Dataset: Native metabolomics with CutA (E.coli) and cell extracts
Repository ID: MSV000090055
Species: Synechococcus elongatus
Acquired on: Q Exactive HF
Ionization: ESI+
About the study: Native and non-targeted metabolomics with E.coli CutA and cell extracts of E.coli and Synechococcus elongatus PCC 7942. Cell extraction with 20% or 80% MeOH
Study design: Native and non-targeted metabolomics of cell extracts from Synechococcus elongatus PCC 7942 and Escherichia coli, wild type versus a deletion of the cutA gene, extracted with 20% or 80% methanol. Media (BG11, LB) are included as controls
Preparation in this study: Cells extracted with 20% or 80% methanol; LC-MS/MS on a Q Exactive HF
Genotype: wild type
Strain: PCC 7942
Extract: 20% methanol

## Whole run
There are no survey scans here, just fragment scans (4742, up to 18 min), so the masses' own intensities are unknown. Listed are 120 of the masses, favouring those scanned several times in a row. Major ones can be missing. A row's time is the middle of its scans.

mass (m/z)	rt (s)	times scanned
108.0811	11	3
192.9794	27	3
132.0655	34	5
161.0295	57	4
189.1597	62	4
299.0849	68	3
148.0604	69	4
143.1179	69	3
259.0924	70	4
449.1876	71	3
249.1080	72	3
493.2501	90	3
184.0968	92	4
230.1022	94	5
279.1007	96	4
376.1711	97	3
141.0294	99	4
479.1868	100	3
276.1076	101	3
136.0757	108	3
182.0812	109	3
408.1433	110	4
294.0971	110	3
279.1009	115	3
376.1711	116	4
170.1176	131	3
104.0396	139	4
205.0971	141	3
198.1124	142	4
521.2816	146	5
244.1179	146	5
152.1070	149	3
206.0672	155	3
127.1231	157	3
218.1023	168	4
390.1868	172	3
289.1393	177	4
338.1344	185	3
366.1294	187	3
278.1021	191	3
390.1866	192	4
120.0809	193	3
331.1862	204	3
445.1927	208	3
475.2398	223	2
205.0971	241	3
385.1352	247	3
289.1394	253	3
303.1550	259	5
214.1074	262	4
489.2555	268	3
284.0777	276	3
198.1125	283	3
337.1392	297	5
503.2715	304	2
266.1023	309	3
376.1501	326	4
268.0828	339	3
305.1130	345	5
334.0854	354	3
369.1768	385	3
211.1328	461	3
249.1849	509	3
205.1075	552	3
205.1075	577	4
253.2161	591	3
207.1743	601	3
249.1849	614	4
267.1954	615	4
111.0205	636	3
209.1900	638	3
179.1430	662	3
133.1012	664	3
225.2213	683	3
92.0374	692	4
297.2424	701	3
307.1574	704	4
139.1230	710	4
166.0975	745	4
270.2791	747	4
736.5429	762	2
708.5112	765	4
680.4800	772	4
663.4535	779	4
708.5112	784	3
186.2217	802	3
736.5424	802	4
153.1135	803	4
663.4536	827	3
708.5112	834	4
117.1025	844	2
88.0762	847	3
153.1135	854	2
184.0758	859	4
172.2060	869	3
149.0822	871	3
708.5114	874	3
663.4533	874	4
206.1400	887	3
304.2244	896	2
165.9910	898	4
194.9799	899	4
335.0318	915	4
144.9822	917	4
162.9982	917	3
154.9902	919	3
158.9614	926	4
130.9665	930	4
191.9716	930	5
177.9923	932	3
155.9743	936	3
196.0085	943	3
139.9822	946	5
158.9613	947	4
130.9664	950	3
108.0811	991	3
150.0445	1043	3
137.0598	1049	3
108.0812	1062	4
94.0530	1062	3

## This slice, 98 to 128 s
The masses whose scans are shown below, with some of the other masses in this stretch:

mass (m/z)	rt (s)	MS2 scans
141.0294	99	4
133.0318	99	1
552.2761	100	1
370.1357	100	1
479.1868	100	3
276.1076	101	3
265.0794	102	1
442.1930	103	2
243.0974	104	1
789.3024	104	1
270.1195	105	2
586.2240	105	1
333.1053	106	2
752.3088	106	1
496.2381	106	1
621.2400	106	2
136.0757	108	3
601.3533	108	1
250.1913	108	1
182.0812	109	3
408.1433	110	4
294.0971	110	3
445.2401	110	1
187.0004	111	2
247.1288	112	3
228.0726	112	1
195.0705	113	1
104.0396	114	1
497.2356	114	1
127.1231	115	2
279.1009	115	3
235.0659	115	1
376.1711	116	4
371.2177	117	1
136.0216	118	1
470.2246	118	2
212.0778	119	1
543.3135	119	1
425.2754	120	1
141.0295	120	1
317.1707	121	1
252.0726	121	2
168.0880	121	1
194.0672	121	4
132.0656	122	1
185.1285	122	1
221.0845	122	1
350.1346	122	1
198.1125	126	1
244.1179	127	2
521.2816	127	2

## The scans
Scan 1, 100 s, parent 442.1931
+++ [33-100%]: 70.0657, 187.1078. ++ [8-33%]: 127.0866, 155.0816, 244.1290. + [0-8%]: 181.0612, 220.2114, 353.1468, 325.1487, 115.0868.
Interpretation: Likely formula C18H27N5O8 ([M+H]+, ion C18H28N5O8+). (p = 0.84).
Possible structures for C18H27N5O8 [M+H]+ (probability):
  CC(NC(=O)C1CCCN1C(=O)CNC(=O)C(CO)NC(=O)C1CCC(=O)N1)C(=O)O (in silico), p=0.18
  something else, p=0.82
Peak assignments:
  m/z 244.1290 C10H18N3O4+ (loss of C8H10N2O4)
  m/z 187.1078 C8H15N2O3+
  m/z 181.0612 C8H9N2O3+
  m/z 155.0816 C7H11N2O2+
  m/z 127.0866 C6H11N2O+
  m/z 70.0657 C4H8N+

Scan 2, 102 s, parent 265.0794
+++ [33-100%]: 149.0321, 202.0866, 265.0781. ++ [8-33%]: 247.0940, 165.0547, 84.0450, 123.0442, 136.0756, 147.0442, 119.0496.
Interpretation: [M+Na]+ of C10H14N2O5, probably Thymidine, Cc1cn(C2CC(O)C(CO)O2)c(=O)[nH]c1=O. (p = 0.74). Class: Pyrimidine nucleosides. This ion alone may not settle the call.
Peak assignments:
  m/z 265.0781 C10H14N2NaO5+ precursor
  m/z 165.0547 C9H9O3+ (loss of CH5N2NaO2)
  m/z 149.0321 C5H6N2NaO2+ (loss of C5H8O3)
  m/z 147.0442 C9H7O2+
  m/z 136.0756 C8H10NO+ (loss of C2H4NNaO4)
  m/z 123.0442 C7H7O2+ (loss of C3H7N2NaO3)
  m/z 119.0496 C8H7O+ (loss of C2H7N2NaO4)
  m/z 84.0450 C4H6NO+ (loss of C6H8NNaO4)

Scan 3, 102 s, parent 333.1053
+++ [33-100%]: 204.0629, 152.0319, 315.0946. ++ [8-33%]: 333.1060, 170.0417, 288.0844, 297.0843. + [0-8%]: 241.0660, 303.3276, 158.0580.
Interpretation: [M+Na]+ of C14H18N2O6; a weak lead is Glutamyltyrosine, NC(CCC(=O)NC(Cc1ccc(O)cc1)C(=O)O)C(=O)O or something close to it. (p = 0.65). Class: Carboxylic acids and derivatives.
Possible structures for C14H18N2O6 [M+Na]+ (probability):
  Glutamyltyrosine, NC(CCC(=O)NC(Cc1ccc(O)cc1)C(=O)O)C(=O)O, p=0.13
  NC(CCC(=O)OC(=O)C(N)Cc1ccc(O)cc1)C(=O)O, p=0.06
  something else, p=0.81
Peak assignments:
  m/z 333.1060 C14H18N2NaO6+ precursor
  m/z 315.0946 C14H16N2NaO5+ (loss of H2O)
  m/z 288.0844 C13H15NNaO5+ (loss of CH3NO)
  m/z 204.0629 C9H11NNaO3+ (loss of C5H7NO3)
  m/z 170.0417 C5H9NNaO4+ (loss of C9H9NO2)
  m/z 158.0580 C8H9NNaO+ (loss of C6H9NO5)
  m/z 152.0319 C5H7NNaO3+ (loss of C9H11NO3)

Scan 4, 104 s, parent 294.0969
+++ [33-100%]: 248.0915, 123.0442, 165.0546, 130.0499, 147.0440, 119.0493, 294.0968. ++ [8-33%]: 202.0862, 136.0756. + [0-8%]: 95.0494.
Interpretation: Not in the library, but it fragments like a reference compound (O=C(O)C1CCCN1C(Cc1ccc(O)cc1)C(=O)O) offset by +13.9793 = +O -H2. So [M+H]+ of C14H15NO6. Most simply CH2 oxidized to a carbonyl, position undetermined. Treat the relationship as a lead only.
Peak assignments:
  m/z 294.0968 C14H16NO6+ precursor
  m/z 248.0915 C13H14NO4+ (loss of CH2O2)
  m/z 202.0862 C12H12NO2+ (loss of C2H4O4)
  m/z 165.0546 C9H9O3+ (loss of C5H7NO3)
  m/z 147.0440 C9H7O2+ (loss of C5H9NO4)
  m/z 130.0499 C5H8NO3+ (loss of C9H8O3)
  m/z 123.0442 C7H7O2+ (loss of C7H9NO4)
  m/z 119.0493 C8H7O+ (loss of C6H9NO5)

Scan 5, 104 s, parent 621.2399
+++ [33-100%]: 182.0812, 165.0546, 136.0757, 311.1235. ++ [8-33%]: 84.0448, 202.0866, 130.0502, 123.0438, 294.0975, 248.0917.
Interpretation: Appears at about the same time as scan 3, and together they fit one molecule, C14H18N2O6, as [M+Na]+ there and [2M+H]+ here. The ion is then C28H37N4O12+.
Peak assignments:
  m/z 311.1235 C14H19N2O6+
  m/z 294.0975 C14H16NO6+
  m/z 248.0917 C13H14NO4+
  m/z 202.0866 C12H12NO2+
  m/z 182.0812 C9H12NO3+
  m/z 165.0546 C9H9O3+
  m/z 136.0757 C8H10NO+
  m/z 130.0502 C5H8NO3+
  m/z 123.0438 C7H7O2+
  m/z 84.0448 C4H6NO+

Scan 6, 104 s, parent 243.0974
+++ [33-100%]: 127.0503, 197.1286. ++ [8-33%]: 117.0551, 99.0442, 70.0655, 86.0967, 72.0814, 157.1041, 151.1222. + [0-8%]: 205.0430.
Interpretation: Appears at about the same time as scan 2, and the two masses fit one molecule, C10H14N2O5, as [M+Na]+ there and [M+H]+ here. Likely Thymidine, Cc1cn(C2CC(O)C(CO)O2)c(=O)[nH]c1=O or a close isomer (C10H14N2O5, [M+H]+). (p = 0.72). Class: Pyrimidine nucleosides.
Possible structures for C10H14N2O5 [M+H]+ (probability):
  Thymidine, Cc1cn(C2CC(O)C(CO)O2)c(=O)[nH]c1=O, p=0.38
  CC=C1C(=O)NC(=O)N1C1CC(O)C(CO)O1, p=0.04
  something else, p=0.58
Peak assignments:
  m/z 127.0503 C5H7N2O2+ (loss of C5H8O3)
  m/z 117.0551 C5H9O3+ (loss of C5H6N2O2)
  m/z 99.0442 C5H7O2+ (loss of C5H8N2O3)
  m/z 86.0967 C5H12N+ (loss of C5H3NO5)
  m/z 72.0814 C4H10N+ (loss of C6H5NO5)
  m/z 70.0655 C4H8N+ (loss of C6H7NO5)

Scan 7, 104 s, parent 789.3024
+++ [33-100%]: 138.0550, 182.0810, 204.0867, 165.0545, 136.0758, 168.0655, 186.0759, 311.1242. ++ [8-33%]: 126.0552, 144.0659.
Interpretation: Small ions: 168.0655 C8H10NO3+, 144.0659 C6H10NO3+, 138.0550 C7H8NO2+, 136.0758 C8H10NO+, 126.0552 C6H8NO2+.

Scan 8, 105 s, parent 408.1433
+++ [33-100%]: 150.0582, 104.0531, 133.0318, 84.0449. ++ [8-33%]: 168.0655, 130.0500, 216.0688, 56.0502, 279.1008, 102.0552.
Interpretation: Likely formula C15H25N3O8S ([M+H]+, ion C15H26N3O8S+). (p = 0.97). Class: Carboxylic acids and derivatives.
Possible structures for C15H25N3O8S [M+H]+ (probability):
  gamma-Glutamyl-gamma-glutamyl-methionine, CSCCC(NC(=O)CCC(NC(=O)CCC(N)C(=O)O)C(=O)O)C(=O)O, p=0.23
  CSCCC(NC(=O)CCC(N)C(=O)NC(CCC(=O)O)C(=O)O)C(=O)O (in silico), p=0.03
  something else, p=0.74
Peak assignments:
  m/z 279.1008 C10H19N2O5S+ (loss of C5H7NO3)
  m/z 216.0688 C9H14NO3S+ (loss of C6H12N2O5)
  m/z 168.0655 C8H10NO3+
  m/z 150.0582 C5H12NO2S+
  m/z 133.0318 C5H9O2S+
  m/z 130.0500 C5H8NO3+
  m/z 104.0531 C4H10NS+
  m/z 102.0552 C4H8NO2+
  m/z 84.0449 C4H6NO+
  m/z 56.0502 C3H6N+

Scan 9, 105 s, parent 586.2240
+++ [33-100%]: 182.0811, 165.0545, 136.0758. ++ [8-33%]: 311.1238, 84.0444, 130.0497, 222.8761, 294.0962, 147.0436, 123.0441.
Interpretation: Small ions: 136.0758 C8H10NO+, 130.0497 C5H8NO3+, 123.0441 C7H7O2+, 84.0444 C4H6NO+.

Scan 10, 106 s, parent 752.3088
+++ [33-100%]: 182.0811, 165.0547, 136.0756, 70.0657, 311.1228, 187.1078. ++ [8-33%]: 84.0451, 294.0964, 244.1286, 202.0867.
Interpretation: Small ions: 136.0756 C8H10NO+, 70.0657 C4H8N+.

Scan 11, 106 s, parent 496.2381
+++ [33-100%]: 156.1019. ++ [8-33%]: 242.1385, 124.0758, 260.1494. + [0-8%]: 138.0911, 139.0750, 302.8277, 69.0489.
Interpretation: Tentative composition C21H38NO12+. (p = 0.73). Class: Organooxygen compounds.
Peak assignments:
  m/z 260.1494 C12H22NO5+
  m/z 242.1385 C12H20NO4+
  m/z 156.1019 C8H14NO2+
  m/z 138.0911 C8H12NO+
  m/z 124.0758 C7H10NO+

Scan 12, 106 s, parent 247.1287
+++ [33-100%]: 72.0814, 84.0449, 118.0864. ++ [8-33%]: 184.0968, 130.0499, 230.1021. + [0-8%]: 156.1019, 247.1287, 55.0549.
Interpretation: Ion formula C10H19N2O5+; adduct and structure open. (p = 1.00). Class: Carboxylic acids and derivatives.
Peak assignments:
  m/z 247.1287 C10H19N2O5+ precursor
  m/z 230.1021 C10H16NO5+ (loss of NH3)
  m/z 184.0968 C9H14NO3+ (loss of CH5NO2)
  m/z 156.1019 C8H14NO2+ (loss of C2H5NO3)
  m/z 130.0499 C5H8NO3+ (loss of C5H11NO2)
  m/z 118.0864 C5H12NO2+ (loss of C5H7NO3)
  m/z 84.0449 C4H6NO+ (loss of C6H13NO4)
  m/z 72.0814 C4H10N+ (loss of C6H9NO5)

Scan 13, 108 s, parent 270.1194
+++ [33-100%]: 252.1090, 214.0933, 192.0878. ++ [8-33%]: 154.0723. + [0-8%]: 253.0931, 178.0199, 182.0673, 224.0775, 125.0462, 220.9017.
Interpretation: Likely formula C10H15N5O4 ([M+H]+, ion C10H16N5O4+). (p = 0.94).
Peak assignments:
  m/z 253.0931 C10H13N4O4+ (loss of NH3)
  m/z 252.1090 C10H14N5O3+ (loss of H2O)
  m/z 214.0933 C7H12N5O3+ (loss of C3H4O)
  m/z 192.0878 C8H10N5O+ (loss of C2H6O3)
  m/z 154.0723 C5H8N5O+ (loss of C5H8O3)

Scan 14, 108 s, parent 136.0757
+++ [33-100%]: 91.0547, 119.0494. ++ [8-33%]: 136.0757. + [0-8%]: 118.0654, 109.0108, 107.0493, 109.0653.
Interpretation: Ion formula C8H10NO+; adduct and structure open. May be an in-source fragment. (p = 1.00).
Peak assignments:
  m/z 136.0757 C8H10NO+ precursor
  m/z 119.0494 C8H7O+ (loss of NH3)
  m/z 91.0547 C7H7+ (loss of CH3NO)

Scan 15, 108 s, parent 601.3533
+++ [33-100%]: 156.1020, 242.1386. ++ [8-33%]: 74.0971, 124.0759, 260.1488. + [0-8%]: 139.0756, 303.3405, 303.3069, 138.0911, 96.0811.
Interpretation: Small ions: 156.1020 C8H14NO2+, 139.0756 C8H11O2+, 124.0759 C7H10NO+.

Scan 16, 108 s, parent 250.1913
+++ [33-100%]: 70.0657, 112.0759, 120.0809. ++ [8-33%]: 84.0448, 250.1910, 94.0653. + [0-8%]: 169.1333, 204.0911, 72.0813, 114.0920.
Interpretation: Likely formula C14H23N3O ([M+H]+, ion C14H24N3O+). (p = 0.76).
Peak assignments:
  m/z 250.1910 C14H24N3O+ precursor
  m/z 169.1333 C9H17N2O+ (loss of C5H7N)
  m/z 120.0809 C8H10N+ (loss of C6H14N2O)
  m/z 112.0759 C6H10NO+ (loss of C8H14N2)
  m/z 94.0653 C6H8N+ (loss of C8H16N2O)
  m/z 84.0448 C4H6NO+ (loss of C10H18N2)
  m/z 72.0813 C4H10N+ (loss of C10H14N2O)
  m/z 70.0657 C4H8N+ (loss of C10H16N2O)

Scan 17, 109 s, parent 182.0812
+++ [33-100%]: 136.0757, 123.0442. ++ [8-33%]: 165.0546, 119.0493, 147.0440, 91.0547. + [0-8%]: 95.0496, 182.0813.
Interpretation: C9H11NO3, seen as [M+H]+. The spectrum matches Tyrosine, NC(Cc1ccc(O)cc1)C(=O)O (MSI level 2). (Organic acids and derivatives > Carboxylic acids and derivatives).
Peak assignments:
  m/z 182.0813 C9H12NO3+ precursor
  m/z 165.0546 C9H9O3+ (loss of NH3)
  m/z 147.0440 C9H7O2+ (loss of H2O + NH3)
  m/z 136.0757 C8H10NO+ (loss of CH2O2)
  m/z 123.0442 C7H7O2+ (loss of C2H5NO)
  m/z 119.0493 C8H7O+ (loss of CH5NO2)
  m/z 95.0496 C6H7O+ (loss of C3H5NO2)
  m/z 91.0547 C7H7+ (loss of C2H5NO3)

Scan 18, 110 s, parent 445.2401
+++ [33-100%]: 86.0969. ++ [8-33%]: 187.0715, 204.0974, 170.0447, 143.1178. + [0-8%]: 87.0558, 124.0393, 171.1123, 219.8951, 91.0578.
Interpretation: Small ions: 143.1178 C7H15N2O+, 124.0393 C6H6NO2+, 87.0558 C3H7N2O+, 86.0969 C5H12N+.

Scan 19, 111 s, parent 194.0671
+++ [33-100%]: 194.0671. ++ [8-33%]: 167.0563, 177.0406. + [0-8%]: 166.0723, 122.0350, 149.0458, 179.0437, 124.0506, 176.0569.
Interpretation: Likely formula C7H7N5O2 ([M+H]+, ion C7H8N5O2+). (p = 1.00). Class: Pteridines and derivatives.
Possible structures for C7H7N5O2 [M+H]+ (probability):
  6-(hydroxymethyl)-2-imino-1H-pteridin-4-ol, N=c1nc(O)c2nc(CO)cnc2[nH]1, p=0.43
  2-amino-3-methyl-5H-pteridine-4,6-dione, Cn1c(N)nc2ncc(=O)[nH]c2c1=O, p=0.08
  2-amino-7-methyl-3,5-dihydropteridine-4,6-dione, Cc1nc2[nH]c(=N)nc(O)c2[nH]c1=O, p=0.05
  2-amino-3-methyl-8H-pteridine-4,7-dione, Cn1c(N)nc2[nH]c(=O)cnc2c1=O, p=0.03
  something else, p=0.41
Peak assignments:
  m/z 194.0671 C7H8N5O2+ precursor
  m/z 177.0406 C7H5N4O2+ (loss of NH3)
  m/z 167.0563 C6H7N4O2+ (loss of HCN)
  m/z 166.0723 C6H8N5O+ (loss of CO)
  m/z 149.0458 C6H5N4O+ (loss of CH3NO)
  m/z 124.0506 C5H6N3O+ (loss of C2H2N2O)
  m/z 122.0350 C5H4N3O+ (loss of C2H4N2O)

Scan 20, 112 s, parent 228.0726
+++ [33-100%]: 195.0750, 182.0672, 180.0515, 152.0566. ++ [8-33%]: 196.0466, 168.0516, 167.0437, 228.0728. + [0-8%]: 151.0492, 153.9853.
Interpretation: C7H10N5O4+ fits the precursor's mass; [M+H]+ of C7H9N5O4. Structure not assigned.
Peak assignments:
  m/z 228.0728 C7H10N5O4+ precursor
  m/z 196.0466 C6H6N5O3+ (loss of CH4O)
  m/z 182.0672 C6H8N5O2+ (loss of CH2O2)
  m/z 180.0515 C6H6N5O2+ (loss of CH4O2)
  m/z 168.0516 C5H6N5O2+ (loss of C2H4O2)
  m/z 167.0437 C5H5N5O2+•
  m/z 152.0566 C5H6N5O+ (loss of C2H4O3)

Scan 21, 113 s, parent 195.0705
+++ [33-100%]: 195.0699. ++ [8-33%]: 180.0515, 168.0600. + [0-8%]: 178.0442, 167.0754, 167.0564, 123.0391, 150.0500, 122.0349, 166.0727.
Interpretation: Ion formula C7H8N5O2+; adduct and structure open. The selected precursor is its M+1 isotope peak.

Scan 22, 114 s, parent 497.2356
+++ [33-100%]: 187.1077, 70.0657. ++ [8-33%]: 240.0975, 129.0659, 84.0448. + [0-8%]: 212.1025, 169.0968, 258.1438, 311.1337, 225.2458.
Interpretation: Likely formula C21H32N6O8 ([M+H]+, ion C21H33N6O8+). (p = 0.98). Class: Polypeptides.
Possible structures for C21H32N6O8 [M+H]+ (probability):
  CC(NC(=O)C1CCCN1C(=O)C(C)NC(=O)C(CCC(N)=O)NC(=O)C1CCC(=O)N1)C(=O)O (in silico), p=0.22
  something else, p=0.78
Peak assignments:
  m/z 240.0975 C10H14N3O4+
  m/z 212.1025 C9H14N3O3+
  m/z 187.1077 C8H15N2O3+
  m/z 169.0968 C8H13N2O2+
  m/z 129.0659 C5H9N2O2+
  m/z 84.0448 C4H6NO+
  m/z 70.0657 C4H8N+

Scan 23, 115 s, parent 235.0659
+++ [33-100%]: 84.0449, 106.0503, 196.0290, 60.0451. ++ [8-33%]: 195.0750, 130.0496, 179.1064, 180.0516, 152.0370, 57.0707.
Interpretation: Small ions: 106.0503 C3H8NO3+.

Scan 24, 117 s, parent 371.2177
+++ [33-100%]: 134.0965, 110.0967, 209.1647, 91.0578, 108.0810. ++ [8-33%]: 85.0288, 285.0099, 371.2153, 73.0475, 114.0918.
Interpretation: Tentative composition C18H31N2O6+. (p = 0.53).
Peak assignments:
  m/z 371.2153 C18H31N2O6+ precursor
  m/z 209.1647 C12H21N2O+ (loss of C6H10O5)
  m/z 134.0965 C9H12N+
  m/z 114.0918 C6H12NO+
  m/z 110.0967 C7H12N+
  m/z 108.0810 C7H10N+
  m/z 85.0288 C4H5O2+

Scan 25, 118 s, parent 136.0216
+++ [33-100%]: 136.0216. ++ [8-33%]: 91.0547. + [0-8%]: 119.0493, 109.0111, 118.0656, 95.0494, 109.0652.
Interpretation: Tentative composition C7H6NS+.

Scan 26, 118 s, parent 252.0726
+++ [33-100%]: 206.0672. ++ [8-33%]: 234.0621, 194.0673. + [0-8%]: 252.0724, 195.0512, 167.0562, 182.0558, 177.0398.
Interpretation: Likely formula C9H9N5O4 ([M+H]+, ion C9H10N5O4+). (p = 0.96). Class: Pteridines and derivatives.
Peak assignments:
  m/z 252.0724 C9H10N5O4+ precursor
  m/z 234.0621 C9H8N5O3+ (loss of H2O)
  m/z 206.0672 C8H8N5O2+ (loss of CH2O2)
  m/z 195.0512 C7H7N4O3+ (loss of C2H3NO)
  m/z 194.0673 C7H8N5O2+ (loss of C2H2O2)

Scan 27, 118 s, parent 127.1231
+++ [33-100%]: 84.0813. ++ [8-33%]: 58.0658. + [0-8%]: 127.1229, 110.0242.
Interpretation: Ion formula C7H15N2+; adduct and structure open. (p = 1.00).
Peak assignments:
  m/z 127.1229 C7H15N2+ precursor
  m/z 84.0813 C5H10N+ (loss of C2H5N)
  m/z 58.0658 C3H8N+ (loss of C4H7N)

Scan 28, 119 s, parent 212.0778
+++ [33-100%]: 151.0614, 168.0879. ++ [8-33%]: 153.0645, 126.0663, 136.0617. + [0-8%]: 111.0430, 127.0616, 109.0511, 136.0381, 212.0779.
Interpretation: Likely formula C7H9N5O3 ([M+H]+, ion C7H10N5O3+). (p = 0.94).
Peak assignments:
  m/z 212.0779 C7H10N5O3+ precursor
  m/z 168.0879 C6H10N5O+ (loss of CO2)
  m/z 151.0614 C6H7N4O+ (loss of CH3NO2)
  m/z 136.0617 C5H6N5+ (loss of C2H4O3)
  m/z 127.0616 C4H7N4O+ (loss of C3H3NO2)
  m/z 126.0663 C5H8N3O+ (loss of C2H2N2O2)
  m/z 109.0511 C4H5N4+ (loss of C3H5NO3)

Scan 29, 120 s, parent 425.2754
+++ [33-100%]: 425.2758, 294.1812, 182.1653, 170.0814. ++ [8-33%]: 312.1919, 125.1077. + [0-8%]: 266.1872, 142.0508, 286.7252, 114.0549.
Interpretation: Formula candidates: C21H37N4O5+, score 0.54. The first would be C21H36N4O5 as [M+H]+. If C21H37N4O5+: fragments: 312.1919 C15H26N3O4+, 294.1812 C15H24N3O3+, 266.1872 C14H24N3O2+, 182.1653 C10H20N3+, 170.0814 C8H12NO3+, 142.0508 C6H8NO3+, 125.1077 C7H13N2+.

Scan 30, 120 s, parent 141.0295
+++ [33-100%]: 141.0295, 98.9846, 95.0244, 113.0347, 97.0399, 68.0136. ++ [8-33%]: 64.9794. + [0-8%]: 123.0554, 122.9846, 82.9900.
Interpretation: Tentative composition C5H5N2O3+. This spectrum alone may not be enough to confirm it. (p = 0.79).
Possible structures for C5H4N2O3 [M+H]+ (probability):
  6-oxo-1H-pyrimidine-4-carboxylic acid, O=C(O)c1cc(=O)[nH]cn1, p=0.06
  5-hydroxypyrazine-2-carboxylic acid, O=C(O)c1c[nH]c(=O)cn1, p=0.05
  3-oxo-2H-pyrazine-2-carboxylic acid, O=C(O)C1N=CC=NC1=O, p=0.04
  4-oxo-5H-pyrimidine-2-carboxylic acid, O=C1CC=NC(C(=O)O)=N1, p=0.03
  4-oxo-5H-pyrimidine-5-carboxylic acid, O=C(O)C1C=NC=NC1=O, p=0.03
  something else, p=0.79
Peak assignments:
  m/z 141.0295 C5H5N2O3+ precursor
  m/z 113.0347 C4H5N2O2+ (loss of CO)
  m/z 97.0399 C4H5N2O+ (loss of CO2)
  m/z 95.0244 C4H3N2O+ (loss of CH2O2)
  m/z 68.0136 C3H2NO+ (loss of C2H3NO2)

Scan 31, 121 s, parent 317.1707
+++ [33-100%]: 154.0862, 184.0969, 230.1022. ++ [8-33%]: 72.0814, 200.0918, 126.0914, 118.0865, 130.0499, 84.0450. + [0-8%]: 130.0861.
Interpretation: Likely formula C14H24N2O6 ([M+H]+, ion C14H25N2O6+). (p = 0.99). Class: Carboxylic acids and derivatives.
Peak assignments:
  m/z 230.1022 C10H16NO5+ (loss of C4H9NO)
  m/z 200.0918 C9H14NO4+ (loss of C5H11NO2)
  m/z 184.0969 C9H14NO3+ (loss of C5H11NO3)
  m/z 154.0862 C8H12NO2+ (loss of C6H13NO4)
  m/z 130.0861 C6H12NO2+ (loss of C8H13NO4)
  m/z 130.0499 C5H8NO3+ (loss of C9H17NO3)
  m/z 126.0914 C7H12NO+ (loss of C7H13NO5)
  m/z 118.0865 C5H12NO2+ (loss of C9H13NO4)
  m/z 84.0450 C4H6NO+
  m/z 72.0814 C4H10N+

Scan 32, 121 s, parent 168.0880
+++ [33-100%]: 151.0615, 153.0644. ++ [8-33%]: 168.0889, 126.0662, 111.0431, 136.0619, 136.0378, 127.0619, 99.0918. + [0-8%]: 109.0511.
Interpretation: Ion formula C6H10N5O+; adduct and structure open. (p = 0.99).
Peak assignments:
  m/z 168.0889 C6H10N5O+ precursor
  m/z 153.0644 C5H7N5O+•
  m/z 151.0615 C6H7N4O+ (loss of NH3)
  m/z 136.0619 C5H6N5+ (loss of CH4O)
  m/z 136.0378 C5H4N4O+•
  m/z 127.0619 C4H7N4O+ (loss of C2H3N)
  m/z 126.0662 C5H8N3O+ (loss of CH2N2)
  m/z 111.0431 C4H5N3O+•
  m/z 109.0511 C4H5N4+ (loss of C2H5NO)

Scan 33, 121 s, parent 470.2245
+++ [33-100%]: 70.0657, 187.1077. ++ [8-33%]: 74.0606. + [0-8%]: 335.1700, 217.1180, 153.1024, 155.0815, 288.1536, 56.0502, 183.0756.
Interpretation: Likely formula C20H31N5O8 ([M+H]+, ion C20H32N5O8+). (p = 0.88). Class: Polypeptides.
Possible structures for C20H31N5O8 [M+H]+ (probability):
  CC(NC(=O)C1CCCN1C(=O)C(NC(=O)C(C)NC(=O)C1CCC(=O)N1)C(C)O)C(=O)O (in silico), p=0.16
  something else, p=0.84
Peak assignments:
  m/z 335.1700 C15H27O8+ (loss of C5H5N5)
  m/z 187.1077 C8H15N2O3+
  m/z 74.0606 C3H8NO+
  m/z 70.0657 C4H8N+

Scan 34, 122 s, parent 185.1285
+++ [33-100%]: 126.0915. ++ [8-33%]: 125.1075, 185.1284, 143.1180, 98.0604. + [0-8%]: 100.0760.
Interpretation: [M+H]+ of C9H16N2O2; a weak lead is N-[3-(2-oxopyrrolidin-1-yl)propyl]acetamide, CC(=O)NCCCN1CCCC1=O or something close to it. (p = 0.52). Class: Pyrrolidines.
Possible structures for C9H16N2O2 [M+H]+ (probability):
  N-[3-(2-oxopyrrolidin-1-yl)propyl]acetamide, CC(=O)NCCCN1CCCC1=O, p=0.45
  something else, p=0.55
Peak assignments:
  m/z 185.1284 C9H17N2O2+ precursor
  m/z 143.1180 C7H15N2O+ (loss of C2H2O)
  m/z 126.0915 C7H12NO+ (loss of C2H5NO)
  m/z 125.1075 C7H13N2+ (loss of C2H4O2)
  m/z 100.0760 C5H10NO+ (loss of C4H7NO)
  m/z 98.0604 C5H8NO+ (loss of C4H9NO)

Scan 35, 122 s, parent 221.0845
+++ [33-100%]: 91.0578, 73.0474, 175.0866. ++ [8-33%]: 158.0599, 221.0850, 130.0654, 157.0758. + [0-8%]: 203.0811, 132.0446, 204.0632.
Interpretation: Small ions: 157.0758 C10H9N2+, 130.0654 C9H8N+.

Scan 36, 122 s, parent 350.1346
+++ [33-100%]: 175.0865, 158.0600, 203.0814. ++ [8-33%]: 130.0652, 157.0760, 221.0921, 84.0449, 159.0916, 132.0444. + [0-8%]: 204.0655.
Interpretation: Likely formula C16H19N3O6 ([M+H]+, ion C16H20N3O6+). (p = 0.98). Class: Carboxylic acids and derivatives.
Possible structures for C16H19N3O6 [M+H]+ (probability):
  NC(CCC(=O)NC(CC1C(=O)Nc2ccccc21)C(=O)O)C(=O)O (in silico), p=0.14
  something else, p=0.86
Peak assignments:
  m/z 221.0921 C11H13N2O3+ (loss of C5H7NO3)
  m/z 204.0655 C11H10NO3+ (loss of C5H10N2O3)
  m/z 203.0814 C11H11N2O2+ (loss of C5H9NO4)
  m/z 175.0865 C10H11N2O+ (loss of C6H9NO5)
  m/z 159.0916 C10H11N2+ (loss of C6H9NO6)
  m/z 158.0600 C10H8NO+ (loss of C6H12N2O5)
  m/z 157.0760 C10H9N2+ (loss of C6H11NO6)
  m/z 132.0444 C8H6NO+
  m/z 130.0652 C9H8N+
  m/z 84.0449 C4H6NO+

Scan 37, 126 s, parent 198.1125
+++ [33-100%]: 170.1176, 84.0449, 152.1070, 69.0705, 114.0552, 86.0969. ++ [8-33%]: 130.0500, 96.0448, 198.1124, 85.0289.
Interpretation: Ion formula C10H16NO3+; adduct and structure open. (p = 1.00). Class: Carboxylic acids and derivatives.
Peak assignments:
  m/z 198.1124 C10H16NO3+ precursor
  m/z 170.1176 C9H16NO2+ (loss of CO)
  m/z 152.1070 C9H14NO+ (loss of CH2O2)
  m/z 130.0500 C5H8NO3+ (loss of C5H8)
  m/z 114.0552 C5H8NO2+ (loss of C5H8O)
  m/z 96.0448 C5H6NO+ (loss of C5H10O2)
  m/z 86.0969 C5H12N+ (loss of C5H4O3)
  m/z 85.0289 C4H5O2+ (loss of C6H11NO)
  m/z 84.0449 C4H6NO+ (loss of C6H10O2)
  m/z 69.0705 C5H9+ (loss of C5H7NO3)

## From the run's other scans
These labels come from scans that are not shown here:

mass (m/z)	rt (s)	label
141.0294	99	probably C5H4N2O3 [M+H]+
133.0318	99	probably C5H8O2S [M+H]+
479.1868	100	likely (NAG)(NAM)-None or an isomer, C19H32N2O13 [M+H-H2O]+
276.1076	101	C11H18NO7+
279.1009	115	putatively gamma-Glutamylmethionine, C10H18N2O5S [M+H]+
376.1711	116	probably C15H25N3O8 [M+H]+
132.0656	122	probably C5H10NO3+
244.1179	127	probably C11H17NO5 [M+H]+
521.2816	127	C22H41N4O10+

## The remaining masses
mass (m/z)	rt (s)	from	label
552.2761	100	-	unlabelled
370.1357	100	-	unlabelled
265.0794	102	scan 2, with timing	probably [M+Na]+ of the molecule that gives 243.0974 (likely Thymidine or an isomer)
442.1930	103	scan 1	probably C18H27N5O8 [M+H]+
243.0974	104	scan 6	likely Thymidine or an isomer, C10H14N2O5 [M+H]+
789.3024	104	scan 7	unlabelled
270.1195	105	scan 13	probably C10H15N5O4 [M+H]+
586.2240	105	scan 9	unlabelled
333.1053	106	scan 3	tentatively Glutamyltyrosine or an isomer, C14H18N2O6 [M+Na]+
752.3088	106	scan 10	unlabelled
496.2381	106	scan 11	tentatively C21H38NO12+
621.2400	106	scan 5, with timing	probably [2M+H]+ of the molecule that gives 333.1053 (tentatively Glutamyltyrosine or an isomer)
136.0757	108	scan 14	C8H10NO+
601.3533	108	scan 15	unlabelled
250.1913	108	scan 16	probably C14H23N3O [M+H]+
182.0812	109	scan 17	putatively Tyrosine, C9H11NO3 [M+H]+
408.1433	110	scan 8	probably C15H25N3O8S [M+H]+
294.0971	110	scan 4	probably C14H15NO6 [M+H]+
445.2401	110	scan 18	unlabelled
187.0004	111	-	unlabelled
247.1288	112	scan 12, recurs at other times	C10H19N2O5+ (perhaps background, or a peak's tail)
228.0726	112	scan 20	probably C7H9N5O4 [M+H]+
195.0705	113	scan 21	perhaps an isotope peak of C7H8N5O2+
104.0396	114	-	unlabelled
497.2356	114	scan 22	probably C21H32N6O8 [M+H]+
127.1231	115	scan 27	C7H15N2+
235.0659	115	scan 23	unlabelled
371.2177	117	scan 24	tentatively C18H31N2O6+
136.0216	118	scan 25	tentatively C7H6NS+
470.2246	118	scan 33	probably C20H31N5O8 [M+H]+
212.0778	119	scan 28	probably C7H9N5O3 [M+H]+
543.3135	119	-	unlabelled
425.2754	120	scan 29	unlabelled
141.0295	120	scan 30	tentatively C5H5N2O3+
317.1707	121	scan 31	probably C14H24N2O6 [M+H]+
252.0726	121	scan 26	probably C9H9N5O4 [M+H]+
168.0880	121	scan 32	C6H10N5O+
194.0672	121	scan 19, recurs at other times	probably C7H7N5O2 [M+H]+ (perhaps background, or a peak's tail)
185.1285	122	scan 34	tentatively N-[3-(2-oxopyrrolidin-1-yl)propyl]acetamide or an isomer, C9H16N2O2 [M+H]+
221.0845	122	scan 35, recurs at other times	unlabelled (perhaps background, or a peak's tail)
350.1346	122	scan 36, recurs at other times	probably C16H19N3O6 [M+H]+ (perhaps background, or a peak's tail)
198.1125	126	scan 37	C10H16NO3+

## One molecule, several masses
- At 104 s, 2 masses probably come from one molecule, likely Thymidine or an isomer (C10H14N2O5): 243.0974 [M+H]+ and 265.0794 [M+Na]+.
- At 106 s, 2 masses probably come from one molecule, tentatively Glutamyltyrosine or an isomer (C14H18N2O6): 333.1053 [M+Na]+ and 621.2400 [2M+H]+.